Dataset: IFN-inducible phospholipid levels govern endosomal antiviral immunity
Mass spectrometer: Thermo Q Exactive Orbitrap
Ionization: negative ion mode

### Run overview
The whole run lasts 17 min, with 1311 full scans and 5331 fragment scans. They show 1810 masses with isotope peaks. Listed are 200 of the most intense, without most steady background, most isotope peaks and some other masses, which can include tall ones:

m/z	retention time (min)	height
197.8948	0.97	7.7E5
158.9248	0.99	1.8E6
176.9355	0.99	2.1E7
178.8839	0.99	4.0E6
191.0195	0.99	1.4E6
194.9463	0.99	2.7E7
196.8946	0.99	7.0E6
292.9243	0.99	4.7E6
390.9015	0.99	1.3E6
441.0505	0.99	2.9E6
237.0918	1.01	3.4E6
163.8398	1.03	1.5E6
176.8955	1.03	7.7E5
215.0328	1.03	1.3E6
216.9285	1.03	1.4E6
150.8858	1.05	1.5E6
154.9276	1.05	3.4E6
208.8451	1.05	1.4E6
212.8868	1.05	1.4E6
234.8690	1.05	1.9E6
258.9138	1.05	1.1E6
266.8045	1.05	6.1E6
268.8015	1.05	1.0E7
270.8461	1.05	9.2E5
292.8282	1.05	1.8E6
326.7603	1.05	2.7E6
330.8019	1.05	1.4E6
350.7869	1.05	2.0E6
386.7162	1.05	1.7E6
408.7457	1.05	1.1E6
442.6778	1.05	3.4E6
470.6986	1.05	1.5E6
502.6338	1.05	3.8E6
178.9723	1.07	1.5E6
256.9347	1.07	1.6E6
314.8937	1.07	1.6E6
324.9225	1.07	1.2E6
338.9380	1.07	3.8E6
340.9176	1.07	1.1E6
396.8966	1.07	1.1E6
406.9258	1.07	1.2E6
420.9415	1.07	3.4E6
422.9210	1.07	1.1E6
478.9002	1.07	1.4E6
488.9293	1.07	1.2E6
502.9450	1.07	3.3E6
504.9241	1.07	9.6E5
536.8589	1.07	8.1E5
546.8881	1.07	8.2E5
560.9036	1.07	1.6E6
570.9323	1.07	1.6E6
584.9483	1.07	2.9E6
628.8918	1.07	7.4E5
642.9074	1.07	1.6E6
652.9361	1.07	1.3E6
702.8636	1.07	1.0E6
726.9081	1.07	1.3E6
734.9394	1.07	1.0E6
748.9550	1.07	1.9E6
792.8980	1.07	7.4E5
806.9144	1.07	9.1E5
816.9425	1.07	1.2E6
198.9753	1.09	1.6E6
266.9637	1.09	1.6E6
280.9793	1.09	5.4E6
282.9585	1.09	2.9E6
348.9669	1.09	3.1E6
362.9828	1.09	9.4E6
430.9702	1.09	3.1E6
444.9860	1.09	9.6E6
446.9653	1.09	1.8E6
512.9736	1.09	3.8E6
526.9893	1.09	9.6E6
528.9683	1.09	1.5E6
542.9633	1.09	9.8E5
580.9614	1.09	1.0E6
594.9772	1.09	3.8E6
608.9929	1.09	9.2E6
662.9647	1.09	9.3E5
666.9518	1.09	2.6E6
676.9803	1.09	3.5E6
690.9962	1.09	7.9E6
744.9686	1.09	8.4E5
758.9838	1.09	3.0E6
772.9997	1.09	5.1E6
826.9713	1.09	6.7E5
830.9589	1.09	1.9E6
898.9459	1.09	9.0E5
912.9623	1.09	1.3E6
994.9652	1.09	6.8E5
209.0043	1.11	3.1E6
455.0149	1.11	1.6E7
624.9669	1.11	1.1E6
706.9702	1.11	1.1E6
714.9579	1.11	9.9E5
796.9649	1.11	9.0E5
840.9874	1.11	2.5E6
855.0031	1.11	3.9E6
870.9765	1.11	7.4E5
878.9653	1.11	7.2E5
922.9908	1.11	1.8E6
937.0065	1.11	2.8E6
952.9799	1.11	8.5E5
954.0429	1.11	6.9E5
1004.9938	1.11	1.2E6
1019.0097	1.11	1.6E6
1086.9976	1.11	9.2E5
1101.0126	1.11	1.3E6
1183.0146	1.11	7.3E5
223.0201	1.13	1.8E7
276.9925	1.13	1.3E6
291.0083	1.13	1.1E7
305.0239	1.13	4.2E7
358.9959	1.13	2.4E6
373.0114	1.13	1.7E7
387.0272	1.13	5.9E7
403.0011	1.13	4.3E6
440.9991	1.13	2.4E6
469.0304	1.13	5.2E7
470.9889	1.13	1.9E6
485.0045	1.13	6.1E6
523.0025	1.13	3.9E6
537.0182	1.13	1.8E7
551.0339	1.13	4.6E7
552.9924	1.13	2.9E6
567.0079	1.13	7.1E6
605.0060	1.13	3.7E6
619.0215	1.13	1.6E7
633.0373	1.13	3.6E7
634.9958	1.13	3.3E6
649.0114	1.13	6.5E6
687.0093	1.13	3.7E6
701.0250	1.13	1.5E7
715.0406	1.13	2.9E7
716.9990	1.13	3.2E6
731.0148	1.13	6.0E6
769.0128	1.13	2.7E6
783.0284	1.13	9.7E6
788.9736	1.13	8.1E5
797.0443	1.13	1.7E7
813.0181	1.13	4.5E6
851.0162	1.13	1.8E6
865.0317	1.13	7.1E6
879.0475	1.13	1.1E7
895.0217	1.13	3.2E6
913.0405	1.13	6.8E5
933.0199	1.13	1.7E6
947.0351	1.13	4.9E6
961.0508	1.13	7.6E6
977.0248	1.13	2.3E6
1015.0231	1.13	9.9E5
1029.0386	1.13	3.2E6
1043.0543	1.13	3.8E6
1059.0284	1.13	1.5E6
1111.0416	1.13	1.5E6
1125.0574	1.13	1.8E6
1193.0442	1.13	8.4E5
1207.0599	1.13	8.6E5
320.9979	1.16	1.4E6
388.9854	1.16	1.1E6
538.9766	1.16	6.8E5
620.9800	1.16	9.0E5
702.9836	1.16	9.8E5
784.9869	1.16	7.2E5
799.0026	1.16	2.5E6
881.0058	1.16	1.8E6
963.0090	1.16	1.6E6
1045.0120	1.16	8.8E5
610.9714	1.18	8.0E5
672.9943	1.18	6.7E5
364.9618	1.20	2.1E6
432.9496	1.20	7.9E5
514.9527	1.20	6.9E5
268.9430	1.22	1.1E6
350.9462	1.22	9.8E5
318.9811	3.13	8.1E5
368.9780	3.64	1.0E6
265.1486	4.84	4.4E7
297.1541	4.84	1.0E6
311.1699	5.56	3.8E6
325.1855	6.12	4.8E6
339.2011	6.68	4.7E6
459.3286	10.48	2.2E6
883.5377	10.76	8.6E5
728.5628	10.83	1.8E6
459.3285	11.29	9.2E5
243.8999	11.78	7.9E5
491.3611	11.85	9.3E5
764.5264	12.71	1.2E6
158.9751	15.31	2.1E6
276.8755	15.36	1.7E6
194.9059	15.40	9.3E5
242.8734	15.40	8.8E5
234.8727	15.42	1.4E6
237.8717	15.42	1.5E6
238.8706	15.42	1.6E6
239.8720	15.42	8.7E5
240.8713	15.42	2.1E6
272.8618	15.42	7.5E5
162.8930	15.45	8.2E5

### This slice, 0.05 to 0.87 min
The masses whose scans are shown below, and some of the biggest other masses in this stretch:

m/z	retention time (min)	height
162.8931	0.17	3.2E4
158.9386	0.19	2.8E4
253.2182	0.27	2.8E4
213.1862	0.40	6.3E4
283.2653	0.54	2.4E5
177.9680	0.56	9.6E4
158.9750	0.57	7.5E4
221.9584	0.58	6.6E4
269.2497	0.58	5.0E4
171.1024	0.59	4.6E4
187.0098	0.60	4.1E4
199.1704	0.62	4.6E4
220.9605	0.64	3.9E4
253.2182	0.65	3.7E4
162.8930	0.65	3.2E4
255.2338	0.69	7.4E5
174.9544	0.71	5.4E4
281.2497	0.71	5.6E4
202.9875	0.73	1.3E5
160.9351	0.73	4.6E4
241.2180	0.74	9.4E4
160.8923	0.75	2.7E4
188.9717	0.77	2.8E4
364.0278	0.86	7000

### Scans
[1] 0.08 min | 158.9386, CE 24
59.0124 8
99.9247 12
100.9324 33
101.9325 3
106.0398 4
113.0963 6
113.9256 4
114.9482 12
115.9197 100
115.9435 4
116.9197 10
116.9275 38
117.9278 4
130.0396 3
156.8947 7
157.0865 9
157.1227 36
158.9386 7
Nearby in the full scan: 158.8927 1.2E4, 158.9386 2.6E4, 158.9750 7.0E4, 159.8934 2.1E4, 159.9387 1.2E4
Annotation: Reads as inorganic or metal-containing ion. The spectrum may be mixed.

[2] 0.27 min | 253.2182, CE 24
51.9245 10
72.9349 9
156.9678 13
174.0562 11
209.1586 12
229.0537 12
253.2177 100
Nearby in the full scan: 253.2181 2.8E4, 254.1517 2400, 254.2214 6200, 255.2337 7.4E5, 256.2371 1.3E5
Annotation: Ion formula probably C16H29O2-.

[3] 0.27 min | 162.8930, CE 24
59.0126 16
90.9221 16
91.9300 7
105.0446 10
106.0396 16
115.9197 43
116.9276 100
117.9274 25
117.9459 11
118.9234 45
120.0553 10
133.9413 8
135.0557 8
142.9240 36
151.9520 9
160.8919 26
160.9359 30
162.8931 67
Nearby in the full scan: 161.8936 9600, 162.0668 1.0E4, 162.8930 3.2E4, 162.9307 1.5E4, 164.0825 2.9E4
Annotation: Reads as inorganic or metal-containing ion. The spectrum may be mixed.

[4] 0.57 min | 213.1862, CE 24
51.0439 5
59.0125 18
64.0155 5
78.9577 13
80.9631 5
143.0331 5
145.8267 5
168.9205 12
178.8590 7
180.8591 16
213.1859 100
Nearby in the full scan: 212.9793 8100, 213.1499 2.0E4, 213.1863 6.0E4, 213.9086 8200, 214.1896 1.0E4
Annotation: Ion formula probably C13H25O2-. A better scan would help confirm this.

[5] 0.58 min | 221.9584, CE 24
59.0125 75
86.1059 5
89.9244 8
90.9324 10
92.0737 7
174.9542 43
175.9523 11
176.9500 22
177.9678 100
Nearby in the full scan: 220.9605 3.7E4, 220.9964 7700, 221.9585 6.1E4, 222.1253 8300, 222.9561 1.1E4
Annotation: Reads as inorganic or metal-containing ion.

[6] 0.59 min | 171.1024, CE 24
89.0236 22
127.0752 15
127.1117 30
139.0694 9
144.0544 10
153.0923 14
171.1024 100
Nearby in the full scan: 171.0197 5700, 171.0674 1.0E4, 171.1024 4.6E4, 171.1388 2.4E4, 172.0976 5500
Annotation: Ion formula probably C9H15O3-. The spectrum may be mixed.

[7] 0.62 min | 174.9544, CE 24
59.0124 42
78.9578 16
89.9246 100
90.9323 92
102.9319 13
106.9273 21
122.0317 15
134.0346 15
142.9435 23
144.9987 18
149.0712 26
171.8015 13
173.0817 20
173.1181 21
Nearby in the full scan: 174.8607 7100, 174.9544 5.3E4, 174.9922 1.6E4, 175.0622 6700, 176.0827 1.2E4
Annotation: Reads as inorganic or metal-containing ion.

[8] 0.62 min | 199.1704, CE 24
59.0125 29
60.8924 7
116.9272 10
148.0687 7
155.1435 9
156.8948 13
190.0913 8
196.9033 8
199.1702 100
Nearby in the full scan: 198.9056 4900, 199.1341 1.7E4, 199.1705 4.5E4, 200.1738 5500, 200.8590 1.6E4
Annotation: Ion formula probably C12H23O2-. A better scan would help confirm this.

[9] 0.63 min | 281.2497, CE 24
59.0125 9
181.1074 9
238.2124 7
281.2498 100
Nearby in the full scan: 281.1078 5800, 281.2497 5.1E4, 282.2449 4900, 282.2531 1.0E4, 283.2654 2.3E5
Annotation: Ion formula probably C18H33O2-.

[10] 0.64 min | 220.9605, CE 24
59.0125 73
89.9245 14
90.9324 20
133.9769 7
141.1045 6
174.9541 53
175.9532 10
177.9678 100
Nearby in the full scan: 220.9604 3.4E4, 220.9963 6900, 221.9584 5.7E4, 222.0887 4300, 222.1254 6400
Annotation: Reads as inorganic or metal-containing ion.

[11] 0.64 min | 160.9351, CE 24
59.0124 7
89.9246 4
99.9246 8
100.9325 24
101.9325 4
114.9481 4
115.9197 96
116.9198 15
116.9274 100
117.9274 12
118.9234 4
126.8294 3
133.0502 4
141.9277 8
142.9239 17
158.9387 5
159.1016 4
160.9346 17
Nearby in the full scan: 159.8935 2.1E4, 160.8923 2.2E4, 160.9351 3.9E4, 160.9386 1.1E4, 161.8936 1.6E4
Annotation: Reads as inorganic or metal-containing ion. The spectrum may be mixed.

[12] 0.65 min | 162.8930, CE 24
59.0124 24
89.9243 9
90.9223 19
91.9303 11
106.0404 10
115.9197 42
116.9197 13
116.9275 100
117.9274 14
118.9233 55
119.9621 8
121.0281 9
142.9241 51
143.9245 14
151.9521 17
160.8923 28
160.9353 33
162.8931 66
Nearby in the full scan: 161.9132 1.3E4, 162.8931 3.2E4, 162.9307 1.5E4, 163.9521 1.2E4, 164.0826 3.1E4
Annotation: Reads as inorganic or metal-containing ion. The spectrum may be mixed.

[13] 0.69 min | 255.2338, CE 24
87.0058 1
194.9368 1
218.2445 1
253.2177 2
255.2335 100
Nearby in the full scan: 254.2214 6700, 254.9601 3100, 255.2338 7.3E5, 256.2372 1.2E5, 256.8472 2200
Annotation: Ion formula probably C16H31O2-.

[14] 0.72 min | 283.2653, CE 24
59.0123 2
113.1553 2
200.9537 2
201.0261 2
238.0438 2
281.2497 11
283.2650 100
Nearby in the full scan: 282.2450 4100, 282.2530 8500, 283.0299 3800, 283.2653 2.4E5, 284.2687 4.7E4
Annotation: Likely formula C18H36O2 ([M-H]-, ion C18H35O2-).

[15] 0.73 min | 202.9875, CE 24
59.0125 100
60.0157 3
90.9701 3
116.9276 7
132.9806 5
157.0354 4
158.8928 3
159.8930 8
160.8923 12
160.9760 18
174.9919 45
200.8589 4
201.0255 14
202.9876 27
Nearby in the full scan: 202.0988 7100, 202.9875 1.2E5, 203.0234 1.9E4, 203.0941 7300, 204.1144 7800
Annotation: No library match. No confident formula. Neutral losses: CO to 174.9919, C2H2O to 160.9760.

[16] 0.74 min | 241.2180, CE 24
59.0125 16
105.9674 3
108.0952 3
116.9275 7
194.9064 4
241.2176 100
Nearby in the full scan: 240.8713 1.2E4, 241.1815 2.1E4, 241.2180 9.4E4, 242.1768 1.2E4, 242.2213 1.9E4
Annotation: Ion formula probably C15H29O2-. A better scan would help confirm this.

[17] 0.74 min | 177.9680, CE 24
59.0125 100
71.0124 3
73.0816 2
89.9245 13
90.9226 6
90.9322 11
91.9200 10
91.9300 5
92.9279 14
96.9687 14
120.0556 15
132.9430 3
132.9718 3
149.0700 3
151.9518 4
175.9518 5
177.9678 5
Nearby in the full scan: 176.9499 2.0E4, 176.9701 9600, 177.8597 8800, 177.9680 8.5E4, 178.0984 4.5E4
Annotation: Reads as inorganic or metal-containing ion.

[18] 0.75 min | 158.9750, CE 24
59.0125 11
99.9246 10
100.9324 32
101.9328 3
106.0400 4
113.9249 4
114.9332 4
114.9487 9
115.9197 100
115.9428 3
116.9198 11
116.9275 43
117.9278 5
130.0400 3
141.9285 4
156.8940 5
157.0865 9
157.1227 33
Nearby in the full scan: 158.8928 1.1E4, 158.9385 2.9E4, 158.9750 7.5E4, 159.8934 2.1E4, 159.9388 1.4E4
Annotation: Reads as inorganic or metal-containing ion.

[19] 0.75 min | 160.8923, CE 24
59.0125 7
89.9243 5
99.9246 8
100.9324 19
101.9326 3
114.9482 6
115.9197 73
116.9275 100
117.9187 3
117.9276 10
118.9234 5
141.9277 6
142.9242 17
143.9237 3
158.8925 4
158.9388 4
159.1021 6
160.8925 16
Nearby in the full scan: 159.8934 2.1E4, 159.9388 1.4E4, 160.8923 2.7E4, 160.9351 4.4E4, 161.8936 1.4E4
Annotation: Reads as inorganic or metal-containing ion. The spectrum may be mixed.

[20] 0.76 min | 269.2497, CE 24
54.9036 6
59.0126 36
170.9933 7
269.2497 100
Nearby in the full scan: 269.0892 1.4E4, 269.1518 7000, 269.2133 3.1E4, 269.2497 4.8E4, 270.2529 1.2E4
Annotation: Ion formula probably C17H33O2-. The spectrum may be mixed.

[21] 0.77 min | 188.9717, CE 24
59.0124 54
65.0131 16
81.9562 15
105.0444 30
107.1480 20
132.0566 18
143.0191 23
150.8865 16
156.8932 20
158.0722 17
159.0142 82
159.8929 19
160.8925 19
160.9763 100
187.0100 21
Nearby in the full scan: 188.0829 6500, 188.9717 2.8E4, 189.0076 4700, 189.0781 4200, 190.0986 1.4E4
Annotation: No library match. No confident formula. Neutral losses: CO to 160.9763.

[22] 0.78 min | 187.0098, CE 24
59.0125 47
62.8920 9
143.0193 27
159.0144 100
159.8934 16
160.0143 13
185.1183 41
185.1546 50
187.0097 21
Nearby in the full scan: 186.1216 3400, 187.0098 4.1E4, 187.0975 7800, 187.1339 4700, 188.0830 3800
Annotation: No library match. No confident formula. Neutral losses: CO to 159.0144, CO2 to 143.0193.

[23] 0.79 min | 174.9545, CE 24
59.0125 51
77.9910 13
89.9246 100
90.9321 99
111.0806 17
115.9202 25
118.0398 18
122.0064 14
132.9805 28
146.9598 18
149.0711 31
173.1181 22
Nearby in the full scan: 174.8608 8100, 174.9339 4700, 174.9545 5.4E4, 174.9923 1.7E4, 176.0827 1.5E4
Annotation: Reads as inorganic or metal-containing ion. A better scan would help confirm this.

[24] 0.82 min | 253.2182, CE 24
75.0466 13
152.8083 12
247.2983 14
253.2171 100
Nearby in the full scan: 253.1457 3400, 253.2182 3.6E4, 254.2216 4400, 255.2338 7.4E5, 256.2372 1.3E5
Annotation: Ion formula probably C16H29O2-.

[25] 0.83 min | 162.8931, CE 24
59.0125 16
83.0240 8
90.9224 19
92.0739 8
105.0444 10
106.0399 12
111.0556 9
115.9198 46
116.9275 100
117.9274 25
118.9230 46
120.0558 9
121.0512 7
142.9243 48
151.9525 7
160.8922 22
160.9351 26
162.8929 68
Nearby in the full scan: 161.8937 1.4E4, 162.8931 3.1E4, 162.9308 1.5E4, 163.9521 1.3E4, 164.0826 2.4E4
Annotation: Reads as inorganic or metal-containing ion. The spectrum may be mixed.

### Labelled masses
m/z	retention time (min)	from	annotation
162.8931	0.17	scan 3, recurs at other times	probably an inorganic or metal-containing ion (perhaps background, or a peak's tail)
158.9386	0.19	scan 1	probably an inorganic or metal-containing ion
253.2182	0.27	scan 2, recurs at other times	tentatively C16H29O2- (perhaps background, or a peak's tail)
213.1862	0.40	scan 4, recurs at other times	tentatively C13H25O2- (perhaps background, or a peak's tail)
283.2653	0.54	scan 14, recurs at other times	probably C18H36O2 [M-H]- (perhaps background, or a peak's tail)
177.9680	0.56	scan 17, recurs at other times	probably an inorganic or metal-containing ion (perhaps background, or a peak's tail)
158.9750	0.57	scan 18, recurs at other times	probably an inorganic or metal-containing ion (perhaps background, or a peak's tail)
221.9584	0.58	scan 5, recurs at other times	probably an inorganic or metal-containing ion (perhaps background, or a peak's tail)
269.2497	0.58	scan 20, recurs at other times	tentatively C17H33O2- (the spectrum may be mixed) (perhaps background, or a peak's tail)
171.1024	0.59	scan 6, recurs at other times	tentatively C9H15O3- (the spectrum may be mixed) (perhaps background, or a peak's tail)
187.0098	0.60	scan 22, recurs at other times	unlabelled (perhaps background, or a peak's tail)
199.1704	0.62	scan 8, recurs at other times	tentatively C12H23O2- (perhaps background, or a peak's tail)
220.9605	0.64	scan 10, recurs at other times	probably an inorganic or metal-containing ion (perhaps background, or a peak's tail)
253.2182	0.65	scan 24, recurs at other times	tentatively C16H29O2- (perhaps background, or a peak's tail)
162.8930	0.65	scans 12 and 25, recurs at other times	probably an inorganic or metal-containing ion (perhaps background, or a peak's tail)
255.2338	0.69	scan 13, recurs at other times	tentatively C16H31O2- (perhaps background, or a peak's tail)
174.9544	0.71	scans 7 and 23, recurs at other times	probably an inorganic or metal-containing ion (perhaps background, or a peak's tail)
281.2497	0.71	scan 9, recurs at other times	tentatively C18H33O2- (perhaps background, or a peak's tail)
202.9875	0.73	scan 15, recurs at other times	unlabelled (perhaps background, or a peak's tail)
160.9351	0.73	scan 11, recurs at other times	probably an inorganic or metal-containing ion (perhaps background, or a peak's tail)
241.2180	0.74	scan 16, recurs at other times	tentatively C15H29O2- (perhaps background, or a peak's tail)
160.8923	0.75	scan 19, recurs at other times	probably an inorganic or metal-containing ion (perhaps background, or a peak's tail)
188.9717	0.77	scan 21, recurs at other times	unlabelled (perhaps background, or a peak's tail)
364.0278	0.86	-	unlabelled